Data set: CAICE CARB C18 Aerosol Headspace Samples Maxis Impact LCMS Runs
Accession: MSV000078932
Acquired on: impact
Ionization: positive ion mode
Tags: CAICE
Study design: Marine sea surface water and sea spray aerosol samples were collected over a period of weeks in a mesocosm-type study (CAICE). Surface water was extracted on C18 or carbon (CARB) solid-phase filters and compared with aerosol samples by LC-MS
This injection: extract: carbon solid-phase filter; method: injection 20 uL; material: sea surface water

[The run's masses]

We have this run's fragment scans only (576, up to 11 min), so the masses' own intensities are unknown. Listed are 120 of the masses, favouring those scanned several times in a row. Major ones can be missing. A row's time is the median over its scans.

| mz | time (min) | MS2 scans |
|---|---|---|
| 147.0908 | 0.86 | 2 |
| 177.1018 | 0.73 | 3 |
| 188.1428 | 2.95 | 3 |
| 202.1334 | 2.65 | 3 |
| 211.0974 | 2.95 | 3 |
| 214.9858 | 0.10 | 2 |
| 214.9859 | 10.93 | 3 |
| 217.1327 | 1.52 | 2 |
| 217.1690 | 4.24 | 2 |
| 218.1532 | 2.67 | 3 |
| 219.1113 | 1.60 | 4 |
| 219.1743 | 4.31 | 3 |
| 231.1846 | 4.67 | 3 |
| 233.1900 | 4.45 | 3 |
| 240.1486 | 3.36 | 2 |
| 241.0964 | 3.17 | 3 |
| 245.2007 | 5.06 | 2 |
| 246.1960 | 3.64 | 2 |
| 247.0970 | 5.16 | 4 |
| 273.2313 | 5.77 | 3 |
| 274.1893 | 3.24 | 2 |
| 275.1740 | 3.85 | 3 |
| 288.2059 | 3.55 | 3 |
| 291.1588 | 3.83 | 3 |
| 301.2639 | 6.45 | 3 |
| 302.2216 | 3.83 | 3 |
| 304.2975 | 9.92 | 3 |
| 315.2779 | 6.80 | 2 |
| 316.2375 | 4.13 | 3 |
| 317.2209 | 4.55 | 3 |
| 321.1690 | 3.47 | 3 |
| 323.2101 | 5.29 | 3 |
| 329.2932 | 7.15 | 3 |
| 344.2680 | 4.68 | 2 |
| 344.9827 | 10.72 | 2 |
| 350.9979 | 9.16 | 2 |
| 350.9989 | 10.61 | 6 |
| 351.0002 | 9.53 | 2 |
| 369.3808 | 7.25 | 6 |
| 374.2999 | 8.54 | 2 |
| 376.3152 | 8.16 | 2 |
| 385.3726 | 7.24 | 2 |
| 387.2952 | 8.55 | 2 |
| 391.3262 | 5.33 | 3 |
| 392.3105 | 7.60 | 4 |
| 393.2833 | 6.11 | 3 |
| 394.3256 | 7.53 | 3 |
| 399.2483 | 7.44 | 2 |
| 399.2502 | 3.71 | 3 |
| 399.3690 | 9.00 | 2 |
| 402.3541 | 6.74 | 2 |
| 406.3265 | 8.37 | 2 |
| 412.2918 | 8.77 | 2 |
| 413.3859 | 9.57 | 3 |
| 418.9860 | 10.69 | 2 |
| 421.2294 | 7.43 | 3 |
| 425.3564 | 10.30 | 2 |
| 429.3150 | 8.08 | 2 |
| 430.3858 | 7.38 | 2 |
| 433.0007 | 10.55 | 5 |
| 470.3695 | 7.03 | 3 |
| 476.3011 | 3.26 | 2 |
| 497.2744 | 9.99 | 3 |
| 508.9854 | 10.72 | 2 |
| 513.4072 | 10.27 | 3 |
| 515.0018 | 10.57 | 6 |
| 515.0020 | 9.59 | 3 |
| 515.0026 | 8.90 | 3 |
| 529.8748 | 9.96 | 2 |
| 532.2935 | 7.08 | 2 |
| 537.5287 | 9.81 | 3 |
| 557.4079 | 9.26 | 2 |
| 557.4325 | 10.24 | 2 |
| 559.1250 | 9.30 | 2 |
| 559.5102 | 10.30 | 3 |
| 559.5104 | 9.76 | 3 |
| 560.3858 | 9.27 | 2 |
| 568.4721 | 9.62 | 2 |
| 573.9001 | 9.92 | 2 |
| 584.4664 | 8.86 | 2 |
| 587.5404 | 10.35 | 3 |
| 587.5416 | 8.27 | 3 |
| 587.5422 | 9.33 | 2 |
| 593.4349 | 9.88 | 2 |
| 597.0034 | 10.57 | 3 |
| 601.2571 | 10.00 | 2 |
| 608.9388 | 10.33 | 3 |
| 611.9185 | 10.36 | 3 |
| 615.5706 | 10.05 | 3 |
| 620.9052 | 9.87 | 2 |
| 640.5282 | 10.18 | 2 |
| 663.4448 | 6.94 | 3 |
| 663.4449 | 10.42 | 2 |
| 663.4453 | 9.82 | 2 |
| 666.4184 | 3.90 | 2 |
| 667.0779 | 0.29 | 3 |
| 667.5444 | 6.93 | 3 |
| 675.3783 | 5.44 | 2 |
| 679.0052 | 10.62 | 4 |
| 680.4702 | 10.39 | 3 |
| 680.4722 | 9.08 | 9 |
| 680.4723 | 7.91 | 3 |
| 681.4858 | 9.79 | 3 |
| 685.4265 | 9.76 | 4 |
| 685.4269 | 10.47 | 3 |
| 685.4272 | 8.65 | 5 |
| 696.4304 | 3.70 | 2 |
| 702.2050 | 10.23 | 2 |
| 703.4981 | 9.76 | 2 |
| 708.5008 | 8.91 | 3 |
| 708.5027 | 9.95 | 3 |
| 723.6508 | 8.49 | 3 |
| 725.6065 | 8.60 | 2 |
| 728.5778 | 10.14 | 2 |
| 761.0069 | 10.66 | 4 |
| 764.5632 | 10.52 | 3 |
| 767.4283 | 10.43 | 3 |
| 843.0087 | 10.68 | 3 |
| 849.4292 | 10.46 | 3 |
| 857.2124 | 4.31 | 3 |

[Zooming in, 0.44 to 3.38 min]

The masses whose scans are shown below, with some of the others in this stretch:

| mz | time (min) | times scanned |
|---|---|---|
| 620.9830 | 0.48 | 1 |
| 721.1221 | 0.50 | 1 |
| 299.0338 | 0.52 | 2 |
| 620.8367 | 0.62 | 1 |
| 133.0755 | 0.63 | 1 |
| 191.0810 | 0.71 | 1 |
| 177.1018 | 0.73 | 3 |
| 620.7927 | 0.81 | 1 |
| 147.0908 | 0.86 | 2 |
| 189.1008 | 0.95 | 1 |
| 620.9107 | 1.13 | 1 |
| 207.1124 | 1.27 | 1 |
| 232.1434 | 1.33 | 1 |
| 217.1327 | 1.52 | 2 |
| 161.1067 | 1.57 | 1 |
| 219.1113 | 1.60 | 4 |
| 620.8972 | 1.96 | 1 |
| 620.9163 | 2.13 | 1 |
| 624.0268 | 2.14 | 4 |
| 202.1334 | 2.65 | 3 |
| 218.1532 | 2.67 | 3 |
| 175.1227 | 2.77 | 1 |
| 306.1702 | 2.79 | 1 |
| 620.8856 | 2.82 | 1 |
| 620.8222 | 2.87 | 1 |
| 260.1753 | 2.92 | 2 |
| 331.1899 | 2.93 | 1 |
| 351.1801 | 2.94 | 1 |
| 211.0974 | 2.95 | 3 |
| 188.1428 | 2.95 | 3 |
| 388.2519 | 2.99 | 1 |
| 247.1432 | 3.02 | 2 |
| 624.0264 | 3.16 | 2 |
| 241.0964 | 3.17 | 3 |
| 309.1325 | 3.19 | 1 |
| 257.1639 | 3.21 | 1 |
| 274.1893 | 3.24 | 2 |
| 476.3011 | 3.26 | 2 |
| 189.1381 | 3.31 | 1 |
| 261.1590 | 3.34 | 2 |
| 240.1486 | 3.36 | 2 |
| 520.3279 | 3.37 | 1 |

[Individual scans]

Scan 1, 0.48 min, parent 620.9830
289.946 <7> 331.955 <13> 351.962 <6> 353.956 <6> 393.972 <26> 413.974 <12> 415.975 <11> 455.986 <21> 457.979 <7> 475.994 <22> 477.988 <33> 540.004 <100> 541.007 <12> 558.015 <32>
Likely inorganic or metal-containing ion.

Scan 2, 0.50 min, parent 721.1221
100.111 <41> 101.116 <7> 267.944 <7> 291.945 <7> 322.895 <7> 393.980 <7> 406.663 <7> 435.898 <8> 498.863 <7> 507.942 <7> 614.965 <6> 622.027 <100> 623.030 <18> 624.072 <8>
Low-mass fragments fit 100.111 C6H14N+.

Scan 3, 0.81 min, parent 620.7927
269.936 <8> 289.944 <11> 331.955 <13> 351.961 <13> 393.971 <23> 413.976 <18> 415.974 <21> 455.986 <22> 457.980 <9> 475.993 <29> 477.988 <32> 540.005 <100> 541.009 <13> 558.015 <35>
Likely inorganic or metal-containing ion.

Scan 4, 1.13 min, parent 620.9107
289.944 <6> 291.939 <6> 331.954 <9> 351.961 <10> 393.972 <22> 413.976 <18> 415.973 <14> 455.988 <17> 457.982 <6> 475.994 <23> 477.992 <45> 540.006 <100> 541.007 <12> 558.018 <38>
Likely inorganic or metal-containing ion.

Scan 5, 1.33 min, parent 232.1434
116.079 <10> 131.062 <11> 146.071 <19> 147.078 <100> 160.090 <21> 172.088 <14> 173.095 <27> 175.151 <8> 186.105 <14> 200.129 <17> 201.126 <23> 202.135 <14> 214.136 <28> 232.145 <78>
Tentative composition C13H18N3O+.
Annotated peaks:
131.062 C8H7N2+
146.071 C8H8N3+ loss of C5H10O
172.088 C10H10N3+ loss of C3H8O
202.135 C12H16N3+ loss of CH2O
214.136 C13H16N3+ loss of H2O
232.145 precursor

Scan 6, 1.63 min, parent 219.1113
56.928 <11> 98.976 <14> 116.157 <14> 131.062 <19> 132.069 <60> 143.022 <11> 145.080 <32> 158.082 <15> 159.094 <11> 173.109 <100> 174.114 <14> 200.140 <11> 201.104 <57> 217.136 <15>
Ion C12H15N2O2+, likely [M+H]+ of C12H14N2O2; structure open. A better scan would help confirm this.
Annotated peaks:
173.109 C11H13N2+ loss of CH2O2
201.104 C12H13N2O+ loss of H2O

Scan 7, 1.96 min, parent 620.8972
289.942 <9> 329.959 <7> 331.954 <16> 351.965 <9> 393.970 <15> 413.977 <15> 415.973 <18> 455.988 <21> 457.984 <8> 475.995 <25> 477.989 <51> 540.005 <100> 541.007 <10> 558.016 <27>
Likely inorganic or metal-containing ion.

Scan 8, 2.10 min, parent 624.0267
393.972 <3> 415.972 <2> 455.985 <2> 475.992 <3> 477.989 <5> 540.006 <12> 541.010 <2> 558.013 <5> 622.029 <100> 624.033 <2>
Likely inorganic or metal-containing ion. A better scan would help confirm this.

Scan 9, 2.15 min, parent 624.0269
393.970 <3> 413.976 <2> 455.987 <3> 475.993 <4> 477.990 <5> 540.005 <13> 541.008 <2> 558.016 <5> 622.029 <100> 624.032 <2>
Likely inorganic or metal-containing ion. A better scan would help confirm this.

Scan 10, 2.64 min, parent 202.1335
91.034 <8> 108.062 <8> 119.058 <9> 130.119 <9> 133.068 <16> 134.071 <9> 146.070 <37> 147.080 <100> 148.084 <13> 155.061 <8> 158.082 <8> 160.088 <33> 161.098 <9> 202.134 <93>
Ion C12H16N3+, likely [M+H]+ of C12H15N3; structure open. A better scan would help confirm this.
Annotated peaks:
134.071 C7H8N3+ loss of C5H8
146.070 C8H8N3+ loss of C4H8
160.088 C9H10N3+ loss of C3H6
202.134 precursor

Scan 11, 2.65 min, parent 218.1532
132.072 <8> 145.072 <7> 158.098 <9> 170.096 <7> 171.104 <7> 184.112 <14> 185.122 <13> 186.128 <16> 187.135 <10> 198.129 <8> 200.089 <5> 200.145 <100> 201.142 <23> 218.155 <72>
Ion C14H20NO+, likely [M+H]+ of C14H19NO; structure open.
Annotated peaks:
158.098 C11H12N+ loss of C3H8O
170.096 C12H12N+
184.112 C13H14N+
186.128 C13H16N+ loss of CH4O
200.145 C14H18N+ loss of H2O
218.155 precursor

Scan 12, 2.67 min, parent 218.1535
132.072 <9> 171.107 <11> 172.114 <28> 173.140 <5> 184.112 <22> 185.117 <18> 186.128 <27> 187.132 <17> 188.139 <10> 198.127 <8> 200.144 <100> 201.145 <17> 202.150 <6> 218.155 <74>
Ion C14H20NO+, likely [M+H]+ of C14H19NO; structure open. A better scan would help confirm this.
Annotated peaks:
184.112 C13H14N+
186.128 C13H16N+ loss of CH4O
200.144 C14H18N+ loss of H2O
218.155 precursor

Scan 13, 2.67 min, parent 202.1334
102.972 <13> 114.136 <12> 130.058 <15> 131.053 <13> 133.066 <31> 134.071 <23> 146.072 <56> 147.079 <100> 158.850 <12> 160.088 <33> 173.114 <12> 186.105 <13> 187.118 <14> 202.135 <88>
Ion C12H16N3+, likely [M+H]+ of C12H15N3; structure open. A better scan would help confirm this.
Annotated peaks:
134.071 C7H8N3+ loss of C5H8
146.072 C8H8N3+ loss of C4H8
160.088 C9H10N3+ loss of C3H6
202.135 precursor

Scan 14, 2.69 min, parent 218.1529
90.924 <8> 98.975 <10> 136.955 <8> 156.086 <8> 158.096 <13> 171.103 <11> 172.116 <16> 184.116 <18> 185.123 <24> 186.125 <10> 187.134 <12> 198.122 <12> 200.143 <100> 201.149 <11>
Tentative composition C14H20NO+. A better scan would help confirm this.
Annotated peaks:
158.096 C11H12N+ loss of C3H8O
200.143 C14H18N+ loss of H2O

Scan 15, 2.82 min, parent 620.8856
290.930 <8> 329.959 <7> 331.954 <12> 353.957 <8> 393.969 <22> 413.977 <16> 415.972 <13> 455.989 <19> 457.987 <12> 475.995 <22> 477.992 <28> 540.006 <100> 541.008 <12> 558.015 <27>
Likely inorganic or metal-containing ion.

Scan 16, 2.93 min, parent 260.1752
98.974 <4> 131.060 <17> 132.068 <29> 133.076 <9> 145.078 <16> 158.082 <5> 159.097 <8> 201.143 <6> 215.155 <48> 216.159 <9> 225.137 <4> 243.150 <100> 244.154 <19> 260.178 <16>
Ion C15H22N3O+, likely [M+H]+ of C15H21N3O; structure open.
Annotated peaks:
131.060 C8H7N2+
133.076 C8H9N2+
145.078 C9H9N2+
215.155 C14H19N2+ loss of CH3NO
225.137 C15H17N2+ loss of H2O + NH3
243.150 C15H19N2O+ loss of NH3
260.178 precursor
Possible structures for C15H21N3O [M+H]+ (probability):
0.18 NC(=O)CCCCCCCc1nc2ccccc2[nH]1 (in silico)
0.82 none of these

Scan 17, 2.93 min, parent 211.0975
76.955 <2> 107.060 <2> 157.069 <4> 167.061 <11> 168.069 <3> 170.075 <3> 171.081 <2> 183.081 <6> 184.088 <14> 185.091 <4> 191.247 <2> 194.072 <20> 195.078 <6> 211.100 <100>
Tentatively 2,3-Phenazinediamine, Nc1cc2nc3ccccc3nc2cc1N or a related isomer (C12H10N4, [M+H]+). Likely class: Diazanaphthalenes.
Annotated peaks:
107.060 C6H7N2+
167.061 C11H7N2+ loss of CH4N2
184.088 C11H10N3+ loss of HCN
194.072 C12H8N3+ loss of NH3
211.100 precursor
Possible structures for C12H10N4 [M+H]+ (probability):
0.45 2,3-Phenazinediamine, Nc1cc2nc3ccccc3nc2cc1N
0.05 phenazine-2,8-diamine, Nc1ccc2nc3ccc(N)cc3nc2c1
0.05 phenazine-2,7-diamine, Nc1ccc2nc3cc(N)ccc3nc2c1
0.03 phenazine-1,3-diamine, Nc1cc(N)c2nc3ccccc3nc2c1
0.42 none of these

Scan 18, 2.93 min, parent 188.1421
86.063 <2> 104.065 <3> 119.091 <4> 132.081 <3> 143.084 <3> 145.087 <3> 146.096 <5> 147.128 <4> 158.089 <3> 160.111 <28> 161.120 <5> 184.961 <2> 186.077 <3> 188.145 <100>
Ion C13H18N+, likely [M+H]+ of C13H17N; structure open.
Annotated peaks:
132.081 C9H10N+ loss of C4H8
143.084 C11H11+ loss of C2H7N
146.096 C10H12N+ loss of C3H6
160.111 C11H14N+ loss of C2H4
188.145 precursor
Possible structures for C13H17N [M+H]+ (probability):
0.30 1,2,3,4,5,6,7,8-octahydroacridine, c1c2c(nc3c1CCCC3)CCCC2
0.04 1-methyl-6-prop-2-enyl-3,4-dihydro-2H-quinoline, C=CCc1ccc2c(c1)CCCN2C
0.04 1,2,3,4,7,8,9,10-octahydrophenanthridine, c1nc2c(c3c1CCCC3)CCCC2
0.62 none of these

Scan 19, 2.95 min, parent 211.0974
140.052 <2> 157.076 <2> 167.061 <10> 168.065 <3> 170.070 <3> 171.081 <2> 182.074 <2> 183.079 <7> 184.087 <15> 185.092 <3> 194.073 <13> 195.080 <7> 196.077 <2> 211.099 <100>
Tentatively 2,3-Phenazinediamine, Nc1cc2nc3ccccc3nc2cc1N or a related isomer (C12H10N4, [M+H]+). Likely class: Diazanaphthalenes.
Annotated peaks:
157.076 C10H9N2+ loss of C2H2N2
167.061 C11H7N2+ loss of CH4N2
170.070 C10H8N3+ loss of C2H3N
184.087 C11H10N3+ loss of HCN
194.073 C12H8N3+ loss of NH3
211.099 precursor
Possible structures for C12H10N4 [M+H]+ (probability):
0.47 2,3-Phenazinediamine, Nc1cc2nc3ccccc3nc2cc1N
0.05 phenazine-2,8-diamine, Nc1ccc2nc3ccc(N)cc3nc2c1
0.05 phenazine-2,7-diamine, Nc1ccc2nc3cc(N)ccc3nc2c1
0.03 phenazine-1,3-diamine, Nc1cc(N)c2nc3ccccc3nc2c1
0.40 none of these

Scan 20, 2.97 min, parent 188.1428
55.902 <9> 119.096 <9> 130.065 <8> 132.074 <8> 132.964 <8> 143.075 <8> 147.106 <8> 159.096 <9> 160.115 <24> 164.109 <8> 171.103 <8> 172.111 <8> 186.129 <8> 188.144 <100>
Ion formula C13H18N+; adduct and structure open. A better scan would help confirm this.

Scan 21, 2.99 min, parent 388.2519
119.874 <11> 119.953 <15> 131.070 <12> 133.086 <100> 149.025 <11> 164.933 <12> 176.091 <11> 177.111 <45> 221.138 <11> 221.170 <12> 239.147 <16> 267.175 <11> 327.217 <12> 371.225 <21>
[M+NH4]+ of C16H34O9, probably Octaethylene glycol, OCCOCCOCCOCCOCCOCCOCCOCCO.
Annotated peaks:
131.070 C6H11O3+
133.086 C6H13O3+ (*CCOCCOCCO)
149.025 C8H5O3+
176.091 C7H14NO4+
177.111 C8H17O4+ (*CCOCCOCCOCCO)
239.147 C10H23O6+ (*OCCOCCOCCOCCOCCO)
371.225 C16H35O9+ loss of NH3
Possible structures for C16H34O9 [M+NH4]+ (probability):
0.85 Octaethylene glycol, OCCOCCOCCOCCOCCOCCOCCOCCO
0.15 none of these

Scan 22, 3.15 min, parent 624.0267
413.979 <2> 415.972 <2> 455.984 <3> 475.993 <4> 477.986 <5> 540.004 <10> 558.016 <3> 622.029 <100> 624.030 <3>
Likely inorganic or metal-containing ion. A better scan would help confirm this.

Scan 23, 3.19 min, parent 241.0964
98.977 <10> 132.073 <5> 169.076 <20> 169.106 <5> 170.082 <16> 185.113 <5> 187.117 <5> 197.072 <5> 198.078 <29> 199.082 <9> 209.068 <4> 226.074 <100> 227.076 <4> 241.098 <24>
Ion C14H13N2O2+, likely [M+H]+ of C14H12N2O2; structure open. A better scan would help confirm this.
Annotated peaks:
169.076 C11H9N2+ loss of C3H4O2
197.072 C12H9N2O+ loss of C2H4O
241.098 precursor

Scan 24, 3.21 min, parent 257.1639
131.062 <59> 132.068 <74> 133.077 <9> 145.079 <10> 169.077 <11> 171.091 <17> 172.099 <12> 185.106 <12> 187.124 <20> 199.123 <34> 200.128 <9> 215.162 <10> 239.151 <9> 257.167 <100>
Ion formula C16H21N2O+; adduct and structure open. Likely class: Benzimidazoles.
Annotated peaks:
131.062 C8H7N2+
133.077 C8H9N2+
169.077 C11H9N2+ loss of C5H12O
171.091 C11H11N2+ loss of C5H10O
185.106 C12H13N2+ loss of C4H8O
187.124 C12H15N2+ loss of C4H6O
199.123 C13H15N2+ loss of C3H6O
257.167 precursor

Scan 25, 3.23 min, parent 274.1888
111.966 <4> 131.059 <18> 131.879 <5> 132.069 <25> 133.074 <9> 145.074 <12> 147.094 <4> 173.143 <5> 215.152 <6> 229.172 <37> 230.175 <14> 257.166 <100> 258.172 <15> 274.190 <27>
Tentative composition C16H24N3O+.
Annotated peaks:
131.059 C8H7N2+
145.074 C9H9N2+
215.152 C14H19N2+ loss of C2H5NO
229.172 C15H21N2+ loss of CH3NO
257.166 C16H21N2O+ loss of NH3
274.190 precursor
Possible structures for C16H23N3O [M+H]+ (probability):
0.16 NC(=O)CCCCCCCCc1nc2ccccc2[nH]1 (in silico)
0.84 none of these

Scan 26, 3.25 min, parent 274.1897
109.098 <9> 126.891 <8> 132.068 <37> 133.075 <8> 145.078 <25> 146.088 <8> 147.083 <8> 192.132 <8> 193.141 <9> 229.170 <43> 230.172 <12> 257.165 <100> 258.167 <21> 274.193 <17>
Ion C16H24N3O+, likely [M+H]+ of C16H23N3O; structure open. A better scan would help confirm this.
Annotated peaks:
133.075 C8H9N2+
145.078 C9H9N2+
229.170 C15H21N2+ loss of CH3NO
257.165 C16H21N2O+ loss of NH3
274.193 precursor

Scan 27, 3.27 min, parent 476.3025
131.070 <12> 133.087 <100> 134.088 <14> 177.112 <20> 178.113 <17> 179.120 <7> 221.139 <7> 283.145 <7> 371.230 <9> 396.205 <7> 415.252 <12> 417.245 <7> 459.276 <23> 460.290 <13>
[M+NH4]+ of C20H42O11, probably decaethylene glycol, OCCOCCOCCOCCOCCOCCOCCOCCOCCOCCO. Likely class: Organooxygen compounds.
Annotated peaks:
131.070 C6H11O3+
133.087 C6H13O3+ (*CCOCCOCCO)
177.112 C8H17O4+ (*CCOCCOCCOCCO)
221.139 C10H21O5+ (*CCOCCOCCOCCOCCO)
371.230 C16H35O9+ (*OCCOCCOCCOCCOCCOCCOCCOCCO)
415.252 C18H39O10+ (*OCCOCCOCCOCCOCCOCCOCCOCCOCCO)
459.276 C20H43O11+ loss of NH3
Possible structures for C20H42O11 [M+NH4]+ (probability):
0.83 decaethylene glycol, OCCOCCOCCOCCOCCOCCOCCOCCOCCOCCO
0.17 none of these

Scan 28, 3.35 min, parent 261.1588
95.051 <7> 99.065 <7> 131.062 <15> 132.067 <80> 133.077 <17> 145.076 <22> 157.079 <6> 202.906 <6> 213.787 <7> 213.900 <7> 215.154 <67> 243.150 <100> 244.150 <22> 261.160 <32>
Ion C15H21N2O2+, likely [M+H]+ of C15H20N2O2; structure open.
Annotated peaks:
95.051 C6H7O+
131.062 C8H7N2+
133.077 C8H9N2+
145.076 C9H9N2+
215.154 C14H19N2+ loss of CH2O2
243.150 C15H19N2O+ loss of H2O
261.160 precursor
Possible structures for C15H20N2O2 [M+H]+ (probability):
0.21 O=C(O)CCCCCCCc1nc2ccccc2[nH]1 (in silico)
0.79 none of these

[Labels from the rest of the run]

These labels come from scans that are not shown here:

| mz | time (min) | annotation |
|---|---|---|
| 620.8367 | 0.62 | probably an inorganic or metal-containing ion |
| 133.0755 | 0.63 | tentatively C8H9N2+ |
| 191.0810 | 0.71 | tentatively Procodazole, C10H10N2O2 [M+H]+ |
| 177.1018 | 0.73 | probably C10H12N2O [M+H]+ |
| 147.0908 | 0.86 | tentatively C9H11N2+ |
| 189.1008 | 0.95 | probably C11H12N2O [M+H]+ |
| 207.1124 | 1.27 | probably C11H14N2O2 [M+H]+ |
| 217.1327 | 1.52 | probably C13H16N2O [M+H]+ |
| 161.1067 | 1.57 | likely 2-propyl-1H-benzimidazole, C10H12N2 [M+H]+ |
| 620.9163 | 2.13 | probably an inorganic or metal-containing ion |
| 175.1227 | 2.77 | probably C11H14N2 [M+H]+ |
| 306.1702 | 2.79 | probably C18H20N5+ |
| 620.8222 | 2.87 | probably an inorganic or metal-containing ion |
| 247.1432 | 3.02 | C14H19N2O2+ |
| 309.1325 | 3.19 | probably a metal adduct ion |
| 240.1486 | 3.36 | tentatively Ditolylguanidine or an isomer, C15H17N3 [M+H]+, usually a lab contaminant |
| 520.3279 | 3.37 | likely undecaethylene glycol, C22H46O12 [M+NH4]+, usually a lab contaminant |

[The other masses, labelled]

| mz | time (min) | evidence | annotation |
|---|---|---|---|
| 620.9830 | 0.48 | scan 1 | probably an inorganic or metal-containing ion |
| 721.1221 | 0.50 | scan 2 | no label |
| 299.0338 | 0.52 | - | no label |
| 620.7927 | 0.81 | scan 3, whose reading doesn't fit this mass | no label |
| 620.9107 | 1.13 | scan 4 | probably an inorganic or metal-containing ion |
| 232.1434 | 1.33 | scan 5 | tentatively C13H18N3O+ |
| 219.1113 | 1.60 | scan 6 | probably C12H14N2O2 [M+H]+ |
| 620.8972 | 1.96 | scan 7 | probably an inorganic or metal-containing ion |
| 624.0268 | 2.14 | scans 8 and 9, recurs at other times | probably an inorganic or metal-containing ion (perhaps background, or a peak's tail) |
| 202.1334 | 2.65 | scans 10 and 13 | probably C12H15N3 [M+H]+ |
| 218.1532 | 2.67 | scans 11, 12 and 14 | probably C14H19NO [M+H]+ |
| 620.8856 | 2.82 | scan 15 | probably an inorganic or metal-containing ion |
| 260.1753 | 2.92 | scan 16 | probably C15H21N3O [M+H]+ |
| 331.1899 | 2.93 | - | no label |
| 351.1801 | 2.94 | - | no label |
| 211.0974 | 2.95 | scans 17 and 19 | tentatively 2,3-Phenazinediamine or an isomer, C12H10N4 [M+H]+ |
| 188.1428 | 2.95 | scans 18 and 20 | probably C13H17N [M+H]+ |
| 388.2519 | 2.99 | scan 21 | likely Octaethylene glycol, C16H34O9 [M+NH4]+, usually a lab contaminant |
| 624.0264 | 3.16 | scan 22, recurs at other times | probably an inorganic or metal-containing ion (perhaps background, or a peak's tail) |
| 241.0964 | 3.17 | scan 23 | probably C14H12N2O2 [M+H]+ |
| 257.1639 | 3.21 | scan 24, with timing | probably [M+H-NH3]+ of the molecule that gives 274.1893 (C16H23N3O) |
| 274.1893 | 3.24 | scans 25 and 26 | probably C16H23N3O [M+H]+ |
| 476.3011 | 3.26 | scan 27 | likely decaethylene glycol, C20H42O11 [M+NH4]+, usually a lab contaminant |
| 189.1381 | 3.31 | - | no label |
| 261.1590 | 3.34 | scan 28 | probably C15H20N2O2 [M+H]+ |

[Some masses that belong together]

- At 3.24 min, 2 masses probably come from one molecule, C16H23N3O: 274.1893 [M+H]+ and 257.1639 [M+H-NH3]+.